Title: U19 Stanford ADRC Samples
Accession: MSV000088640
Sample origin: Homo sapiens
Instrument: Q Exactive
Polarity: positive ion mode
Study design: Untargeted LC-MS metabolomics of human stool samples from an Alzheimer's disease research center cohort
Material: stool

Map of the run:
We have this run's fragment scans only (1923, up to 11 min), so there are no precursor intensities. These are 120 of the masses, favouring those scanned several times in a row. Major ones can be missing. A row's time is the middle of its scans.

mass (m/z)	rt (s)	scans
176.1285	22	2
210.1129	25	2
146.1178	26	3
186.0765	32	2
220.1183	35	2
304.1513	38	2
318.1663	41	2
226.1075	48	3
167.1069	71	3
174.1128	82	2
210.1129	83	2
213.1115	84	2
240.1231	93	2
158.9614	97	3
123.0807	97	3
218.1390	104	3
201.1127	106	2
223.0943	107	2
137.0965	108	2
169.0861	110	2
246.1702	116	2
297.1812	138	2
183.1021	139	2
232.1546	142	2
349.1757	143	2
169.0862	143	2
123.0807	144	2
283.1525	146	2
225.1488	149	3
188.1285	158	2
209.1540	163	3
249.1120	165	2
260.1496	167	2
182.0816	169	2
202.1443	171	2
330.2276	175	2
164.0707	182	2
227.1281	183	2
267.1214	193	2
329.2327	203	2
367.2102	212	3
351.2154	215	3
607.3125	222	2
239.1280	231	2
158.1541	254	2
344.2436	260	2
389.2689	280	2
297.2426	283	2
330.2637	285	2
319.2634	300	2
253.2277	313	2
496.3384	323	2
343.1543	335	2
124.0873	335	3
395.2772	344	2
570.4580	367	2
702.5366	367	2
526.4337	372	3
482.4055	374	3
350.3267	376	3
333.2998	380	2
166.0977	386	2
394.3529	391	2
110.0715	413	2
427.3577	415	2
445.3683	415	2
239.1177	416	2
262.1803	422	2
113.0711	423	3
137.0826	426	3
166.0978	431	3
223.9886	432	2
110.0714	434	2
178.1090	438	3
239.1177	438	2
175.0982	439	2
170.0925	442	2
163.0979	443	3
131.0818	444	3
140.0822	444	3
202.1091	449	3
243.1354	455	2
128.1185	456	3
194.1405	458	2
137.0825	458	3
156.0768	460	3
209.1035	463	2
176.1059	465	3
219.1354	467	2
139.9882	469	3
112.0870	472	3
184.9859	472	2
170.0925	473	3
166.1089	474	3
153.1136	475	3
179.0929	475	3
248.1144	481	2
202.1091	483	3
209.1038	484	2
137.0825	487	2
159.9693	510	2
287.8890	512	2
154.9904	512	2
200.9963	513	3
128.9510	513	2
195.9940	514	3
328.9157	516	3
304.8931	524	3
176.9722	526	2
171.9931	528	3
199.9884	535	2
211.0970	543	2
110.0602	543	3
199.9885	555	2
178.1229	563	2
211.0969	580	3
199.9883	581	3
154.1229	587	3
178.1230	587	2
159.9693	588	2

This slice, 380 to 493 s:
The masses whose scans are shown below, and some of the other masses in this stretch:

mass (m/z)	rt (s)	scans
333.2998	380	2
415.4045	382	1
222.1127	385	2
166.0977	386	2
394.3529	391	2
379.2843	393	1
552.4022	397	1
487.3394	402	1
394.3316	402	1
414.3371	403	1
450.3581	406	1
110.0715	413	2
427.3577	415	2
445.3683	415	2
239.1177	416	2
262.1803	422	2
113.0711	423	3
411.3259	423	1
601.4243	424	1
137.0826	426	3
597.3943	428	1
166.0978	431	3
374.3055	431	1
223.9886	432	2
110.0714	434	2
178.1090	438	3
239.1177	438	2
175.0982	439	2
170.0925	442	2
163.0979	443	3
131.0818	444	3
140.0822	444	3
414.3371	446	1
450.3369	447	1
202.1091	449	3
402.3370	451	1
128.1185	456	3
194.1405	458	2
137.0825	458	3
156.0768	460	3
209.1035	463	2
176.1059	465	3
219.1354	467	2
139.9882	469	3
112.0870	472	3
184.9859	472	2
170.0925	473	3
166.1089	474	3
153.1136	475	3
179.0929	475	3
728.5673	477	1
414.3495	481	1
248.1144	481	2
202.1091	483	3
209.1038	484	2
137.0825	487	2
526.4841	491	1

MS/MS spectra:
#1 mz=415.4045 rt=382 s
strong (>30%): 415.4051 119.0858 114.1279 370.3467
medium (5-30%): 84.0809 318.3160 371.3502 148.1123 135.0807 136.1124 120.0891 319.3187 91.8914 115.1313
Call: Best ion formula, uncertain: C28H51N2+. Estimated probability 0.65.
Annotated peaks:
- 415.4051 = precursor
- 370.3467 = C26H44N+ (loss of C2H7N)
- 318.3160 = C22H40N+ (loss of C6H11N)
- 148.1123 = C10H14N+
- 136.1124 = C9H14N+
- 119.0858 = C9H11+
- 114.1279 = C7H16N+
- 84.0809 = C5H10N+
Chance of each structure for C28H50N2 [M+H]+:
- Cycloprotobuxine A, CC(C1CCC2(C)C3CCC4C(C)(C)C(N(C)C)CCC45CC35CCC12C)N(C)C: 21%
- CNC1CCC23C(CCC4C5(C)CCC(C(C)N(C)C)C5(C)CCC42C3C)C1(C)C: 3%
- other: 76%

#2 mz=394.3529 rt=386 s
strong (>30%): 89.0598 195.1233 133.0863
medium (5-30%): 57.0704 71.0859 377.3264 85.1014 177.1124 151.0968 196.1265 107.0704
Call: Ion C21H48NO5+, likely [M+NH4]+ of C21H44O5; structure open. Estimated probability 0.99.
Annotated peaks:
- 377.3264 = C21H45O5+ (loss of NH3)
- 195.1233 = C8H19O5+
- 151.0968 = C6H15O4+
- 107.0704 = C4H11O3+
- 85.1014 = C6H13+
- 71.0859 = C5H11+
- 57.0704 = C4H9+

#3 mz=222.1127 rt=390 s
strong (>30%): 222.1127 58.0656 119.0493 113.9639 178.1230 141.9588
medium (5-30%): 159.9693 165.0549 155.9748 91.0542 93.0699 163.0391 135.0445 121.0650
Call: Composition C12H16NO3+; not identified further. Estimated probability 1.00.
Annotated peaks:
- 222.1127 = precursor
- 178.1230 = C11H16NO+ (loss of CO2)
- 165.0549 = C9H9O3+ (loss of C3H7N)
- 163.0391 = C9H7O3+ (loss of C3H9N)
- 135.0445 = C8H7O2+ (loss of C4H9NO)
- 121.0650 = C8H9O+
- 119.0493 = C8H7O+
- 93.0699 = C7H9+
- 91.0542 = C7H7+
- 58.0656 = C3H8N+

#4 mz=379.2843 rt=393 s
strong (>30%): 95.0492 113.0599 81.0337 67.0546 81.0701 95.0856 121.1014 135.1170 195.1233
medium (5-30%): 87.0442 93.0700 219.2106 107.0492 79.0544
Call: Best ion formula, uncertain: C23H39O4+. Estimated probability 0.51.
Annotated peaks:
- 219.2106 = C16H27+
- 135.1170 = C10H15+
- 121.1014 = C9H13+
- 113.0599 = C6H9O2+
- 107.0492 = C7H7O+
- 95.0856 = C7H11+
- 95.0492 = C6H7O+
- 93.0700 = C7H9+
- 87.0442 = C4H7O2+
- 81.0701 = C6H9+
- 81.0337 = C5H5O+
- 79.0544 = C6H7+
- 67.0546 = C5H7+

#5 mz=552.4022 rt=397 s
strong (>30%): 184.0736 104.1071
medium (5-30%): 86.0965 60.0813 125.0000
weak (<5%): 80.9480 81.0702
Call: LPC 20:0, C28H58NO7P, [M+H]+; lysophosphatidylcholine by its class-specific fragments.
Annotated peaks:
- 184.0736 = C5H15NO4P+
- 125.0000 = C2H6O4P+
- 104.1071 = C5H14NO+
- 86.0965 = C5H12N+
- 81.0702 = C6H9+
- 60.0813 = C3H10N+

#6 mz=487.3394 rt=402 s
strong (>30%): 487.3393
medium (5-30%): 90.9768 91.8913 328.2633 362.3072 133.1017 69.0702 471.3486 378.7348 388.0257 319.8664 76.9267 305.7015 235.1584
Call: Fragments with one fitting formula: 133.1017 C10H13+, 69.0702 C5H9+.

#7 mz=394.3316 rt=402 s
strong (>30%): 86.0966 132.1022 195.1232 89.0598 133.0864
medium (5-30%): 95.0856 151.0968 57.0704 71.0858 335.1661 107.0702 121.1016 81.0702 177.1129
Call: Ion C24H44NO3+, likely [M+H]+ of C24H43NO3; structure open. Estimated probability 0.97. Class: Carboxylic acids and derivatives.
Annotated peaks:
- 132.1022 = C6H14NO2+
- 121.1016 = C9H13+
- 107.0702 = C4H11O3+
- 95.0856 = C7H11+
- 86.0966 = C5H12N+
- 81.0702 = C6H9+
- 71.0858 = C5H11+
- 57.0704 = C4H9+

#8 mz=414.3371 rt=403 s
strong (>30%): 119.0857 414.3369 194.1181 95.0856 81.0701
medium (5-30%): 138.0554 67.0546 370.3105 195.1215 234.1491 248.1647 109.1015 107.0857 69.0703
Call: Composition C27H44NO2+; not identified further. Estimated probability 0.98.
Annotated peaks:
- 414.3369 = precursor
- 370.3105 = C25H40NO+ (loss of C2H4O)
- 248.1647 = C15H22NO2+
- 234.1491 = C14H20NO2+
- 194.1181 = C11H16NO2+
- 138.0554 = C7H8NO2+
- 119.0857 = C9H11+
- 109.1015 = C8H13+
- 107.0857 = C8H11+
- 95.0856 = C7H11+
- 81.0701 = C6H9+
- 69.0703 = C5H9+
- 67.0546 = C5H7+

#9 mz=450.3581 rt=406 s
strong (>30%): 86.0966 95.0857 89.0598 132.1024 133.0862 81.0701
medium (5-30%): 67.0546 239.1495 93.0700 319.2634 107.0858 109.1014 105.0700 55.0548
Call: Composition C27H48NO4+; not identified further. Estimated probability 0.99.
Annotated peaks:
- 319.2634 = C21H35O2+
- 132.1024 = C6H14NO2+
- 109.1014 = C8H13+
- 107.0858 = C8H11+
- 105.0700 = C8H9+
- 95.0857 = C7H11+
- 93.0700 = C7H9+
- 86.0966 = C5H12N+
- 81.0701 = C6H9+
- 67.0546 = C5H7+
- 55.0548 = C4H7+

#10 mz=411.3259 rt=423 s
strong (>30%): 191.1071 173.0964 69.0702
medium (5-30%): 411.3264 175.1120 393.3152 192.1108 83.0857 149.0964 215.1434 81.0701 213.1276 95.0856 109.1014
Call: Ion C28H43O2+, likely [M+H]+ of C28H42O2; structure open. Estimated probability 0.81. Class: Steroids and steroid derivatives.
Annotated peaks:
- 411.3264 = precursor
- 393.3152 = C28H41O+ (loss of H2O)
- 215.1434 = C15H19O+
- 213.1276 = C15H17O+
- 191.1071 = C12H15O2+
- 175.1120 = C12H15O+
- 173.0964 = C12H13O+
- 149.0964 = C10H13O+
- 109.1014 = C8H13+
- 95.0856 = C7H11+
- 83.0857 = C6H11+
- 81.0701 = C6H9+
- 69.0702 = C5H9+
Chance of each structure:
- C=C(CCC(C)C1CCC2C3=C(CCC21C)C1(C)CCC(O)CC1=CC3=O)C(C)C as [M+H]+ (in silico): 12%
- Ergosterol peroxide, CC(C)C(C)C=CC(C)C1CCC2C1(C)CCC1C23C=CC2(CC(O)CCC12C)OO3 as [M+H-H2O]+: 3%
- other: 85%

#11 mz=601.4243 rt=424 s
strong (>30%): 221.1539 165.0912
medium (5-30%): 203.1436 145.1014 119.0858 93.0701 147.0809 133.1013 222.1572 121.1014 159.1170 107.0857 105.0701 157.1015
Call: Composition C40H57O4+; not identified further. Estimated probability 1.00. Class: Prenol lipids.
Annotated peaks:
- 221.1539 = C14H21O2+
- 203.1436 = C14H19O+
- 165.0912 = C10H13O2+
- 159.1170 = C12H15+
- 157.1015 = C12H13+
- 147.0809 = C10H11O+
- 145.1014 = C11H13+
- 133.1013 = C10H13+
- 121.1014 = C9H13+
- 119.0858 = C9H11+
- 107.0857 = C8H11+
- 105.0701 = C8H9+
- 93.0701 = C7H9+

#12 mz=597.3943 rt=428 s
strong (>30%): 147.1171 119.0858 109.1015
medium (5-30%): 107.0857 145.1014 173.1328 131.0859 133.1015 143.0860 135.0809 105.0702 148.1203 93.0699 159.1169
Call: Composition C40H53O4+; not identified further. Estimated probability 1.00.
Annotated peaks:
- 173.1328 = C13H17+
- 159.1169 = C12H15+
- 147.1171 = C11H15+
- 145.1014 = C11H13+
- 143.0860 = C11H11+
- 135.0809 = C9H11O+
- 133.1015 = C10H13+
- 131.0859 = C10H11+
- 119.0858 = C9H11+
- 109.1015 = C8H13+
- 107.0857 = C8H11+
- 105.0702 = C8H9+
- 93.0699 = C7H9+

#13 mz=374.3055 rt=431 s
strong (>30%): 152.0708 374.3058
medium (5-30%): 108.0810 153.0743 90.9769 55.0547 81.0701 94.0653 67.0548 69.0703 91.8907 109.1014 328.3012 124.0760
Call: Composition C24H40NO2+; not identified further. Estimated probability 0.98.
Annotated peaks:
- 374.3058 = precursor
- 328.3012 = C23H38N+ (loss of CH2O2)
- 152.0708 = C8H10NO2+
- 124.0760 = C7H10NO+
- 109.1014 = C8H13+
- 108.0810 = C7H10N+
- 94.0653 = C6H8N+
- 81.0701 = C6H9+
- 69.0703 = C5H9+
- 67.0548 = C5H7+
- 55.0547 = C4H7+

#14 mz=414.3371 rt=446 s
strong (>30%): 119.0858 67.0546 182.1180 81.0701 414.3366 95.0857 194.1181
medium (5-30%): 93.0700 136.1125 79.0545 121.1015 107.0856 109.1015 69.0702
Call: Composition C27H44NO2+; not identified further. Estimated probability 0.98.
Annotated peaks:
- 414.3366 = precursor
- 194.1181 = C11H16NO2+
- 182.1180 = C10H16NO2+
- 136.1125 = C9H14N+
- 121.1015 = C9H13+
- 119.0858 = C9H11+
- 109.1015 = C8H13+
- 107.0856 = C8H11+
- 95.0857 = C7H11+
- 93.0700 = C7H9+
- 81.0701 = C6H9+
- 79.0545 = C6H7+
- 69.0702 = C5H9+
- 67.0546 = C5H7+

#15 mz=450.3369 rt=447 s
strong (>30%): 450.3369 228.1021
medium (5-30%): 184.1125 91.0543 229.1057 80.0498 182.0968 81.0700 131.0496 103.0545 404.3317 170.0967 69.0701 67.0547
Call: Composition C30H44NO2+; not identified further. Estimated probability 0.93.
Annotated peaks:
- 450.3369 = precursor
- 404.3317 = C29H42N+ (loss of CH2O2)
- 228.1021 = C14H14NO2+
- 184.1125 = C13H14N+
- 182.0968 = C13H12N+
- 170.0967 = C12H12N+
- 131.0496 = C9H7O+
- 103.0545 = C8H7+
- 91.0543 = C7H7+
- 81.0700 = C6H9+
- 80.0498 = C5H6N+
- 69.0701 = C5H9+
- 67.0547 = C5H7+

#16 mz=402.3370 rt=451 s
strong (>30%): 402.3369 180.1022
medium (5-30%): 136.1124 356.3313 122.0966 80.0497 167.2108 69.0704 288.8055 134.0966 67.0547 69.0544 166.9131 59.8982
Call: Ion C26H44NO2+, likely [M+H]+ of C26H43NO2; structure open. Estimated probability 0.74.
Annotated peaks:
- 402.3369 = precursor
- 356.3313 = C25H42N+ (loss of CH2O2)
- 180.1022 = C10H14NO2+
- 136.1124 = C9H14N+
- 134.0966 = C9H12N+
- 122.0966 = C8H12N+
- 80.0497 = C5H6N+
- 69.0704 = C5H9+
- 67.0547 = C5H7+

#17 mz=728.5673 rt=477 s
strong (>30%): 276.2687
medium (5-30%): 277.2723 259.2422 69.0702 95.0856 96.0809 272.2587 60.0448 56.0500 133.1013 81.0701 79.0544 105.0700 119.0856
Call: Lipid HexCer 35:2;O3 (C41H77NO9, [M+H]+); chains and positions are not fixed. Estimated probability 0.94.
Annotated peaks:
- 276.2687 = C19H34N+
- 272.2587 = C16H34NO2+
- 259.2422 = C19H31+
- 133.1013 = C10H13+
- 119.0856 = C9H11+
- 105.0700 = C8H9+
- 96.0809 = C6H10N+
- 95.0856 = C7H11+
- 81.0701 = C6H9+
- 79.0544 = C6H7+
- 69.0702 = C5H9+
- 60.0448 = C2H6NO+
- 56.0500 = C3H6N+

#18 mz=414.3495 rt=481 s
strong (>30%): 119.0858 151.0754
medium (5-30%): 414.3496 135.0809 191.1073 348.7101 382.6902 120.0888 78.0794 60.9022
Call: Fragments with one fitting formula: 135.0809 C9H11O+, 119.0858 C9H11+. Ranked ion formulas (unconfirmed): C24H49NO2P+ 0.19.

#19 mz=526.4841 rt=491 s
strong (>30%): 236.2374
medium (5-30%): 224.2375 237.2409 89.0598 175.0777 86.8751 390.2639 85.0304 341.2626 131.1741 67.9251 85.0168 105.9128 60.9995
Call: Best ion formula, uncertain: C32H64NO4+. Estimated probability 0.89.
Annotated peaks:
- 236.2374 = C16H30N+
- 224.2375 = C15H30N+

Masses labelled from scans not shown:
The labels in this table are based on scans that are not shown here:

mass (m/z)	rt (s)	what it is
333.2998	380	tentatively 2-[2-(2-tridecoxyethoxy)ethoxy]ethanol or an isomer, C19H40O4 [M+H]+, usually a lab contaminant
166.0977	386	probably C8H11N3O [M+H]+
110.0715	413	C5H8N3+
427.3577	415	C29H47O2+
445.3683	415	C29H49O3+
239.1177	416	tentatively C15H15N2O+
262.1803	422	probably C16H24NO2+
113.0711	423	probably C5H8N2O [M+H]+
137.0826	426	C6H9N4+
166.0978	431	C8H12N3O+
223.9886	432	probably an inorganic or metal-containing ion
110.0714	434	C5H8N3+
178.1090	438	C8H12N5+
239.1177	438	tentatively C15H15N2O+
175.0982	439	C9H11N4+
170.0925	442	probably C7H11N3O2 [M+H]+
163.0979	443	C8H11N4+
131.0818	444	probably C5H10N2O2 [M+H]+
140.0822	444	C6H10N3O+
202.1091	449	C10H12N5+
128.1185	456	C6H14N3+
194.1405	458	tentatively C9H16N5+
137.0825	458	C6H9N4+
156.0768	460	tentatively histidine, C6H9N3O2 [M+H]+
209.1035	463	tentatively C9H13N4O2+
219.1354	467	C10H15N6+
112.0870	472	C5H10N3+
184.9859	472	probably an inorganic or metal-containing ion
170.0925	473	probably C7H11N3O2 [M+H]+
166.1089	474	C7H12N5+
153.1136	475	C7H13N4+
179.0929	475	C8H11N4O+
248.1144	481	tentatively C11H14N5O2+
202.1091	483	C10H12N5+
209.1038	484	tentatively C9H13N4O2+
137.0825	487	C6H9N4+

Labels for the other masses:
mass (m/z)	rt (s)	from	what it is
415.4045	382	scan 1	tentatively C28H51N2+
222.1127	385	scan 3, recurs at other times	C12H16NO3+ (perhaps background, or a peak's tail)
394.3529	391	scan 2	probably C21H44O5 [M+NH4]+
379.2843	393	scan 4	tentatively C23H39O4+
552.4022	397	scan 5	LPC 20:0, C28H58NO7P [M+H]+
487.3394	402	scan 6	unlabelled
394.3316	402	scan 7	probably C24H43NO3 [M+H]+
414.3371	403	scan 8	C27H44NO2+
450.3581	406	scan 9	C27H48NO4+
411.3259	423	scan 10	probably C28H42O2 [M+H]+
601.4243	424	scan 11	C40H57O4+
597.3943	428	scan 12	C40H53O4+
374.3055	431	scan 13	C24H40NO2+
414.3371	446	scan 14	C27H44NO2+
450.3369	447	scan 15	C30H44NO2+
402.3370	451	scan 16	probably C26H43NO2 [M+H]+
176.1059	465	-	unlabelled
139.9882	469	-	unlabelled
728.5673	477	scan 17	HexCer 35:2;O3, C41H77NO9 [M+H]+
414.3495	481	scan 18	unlabelled
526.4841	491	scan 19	tentatively C32H64NO4+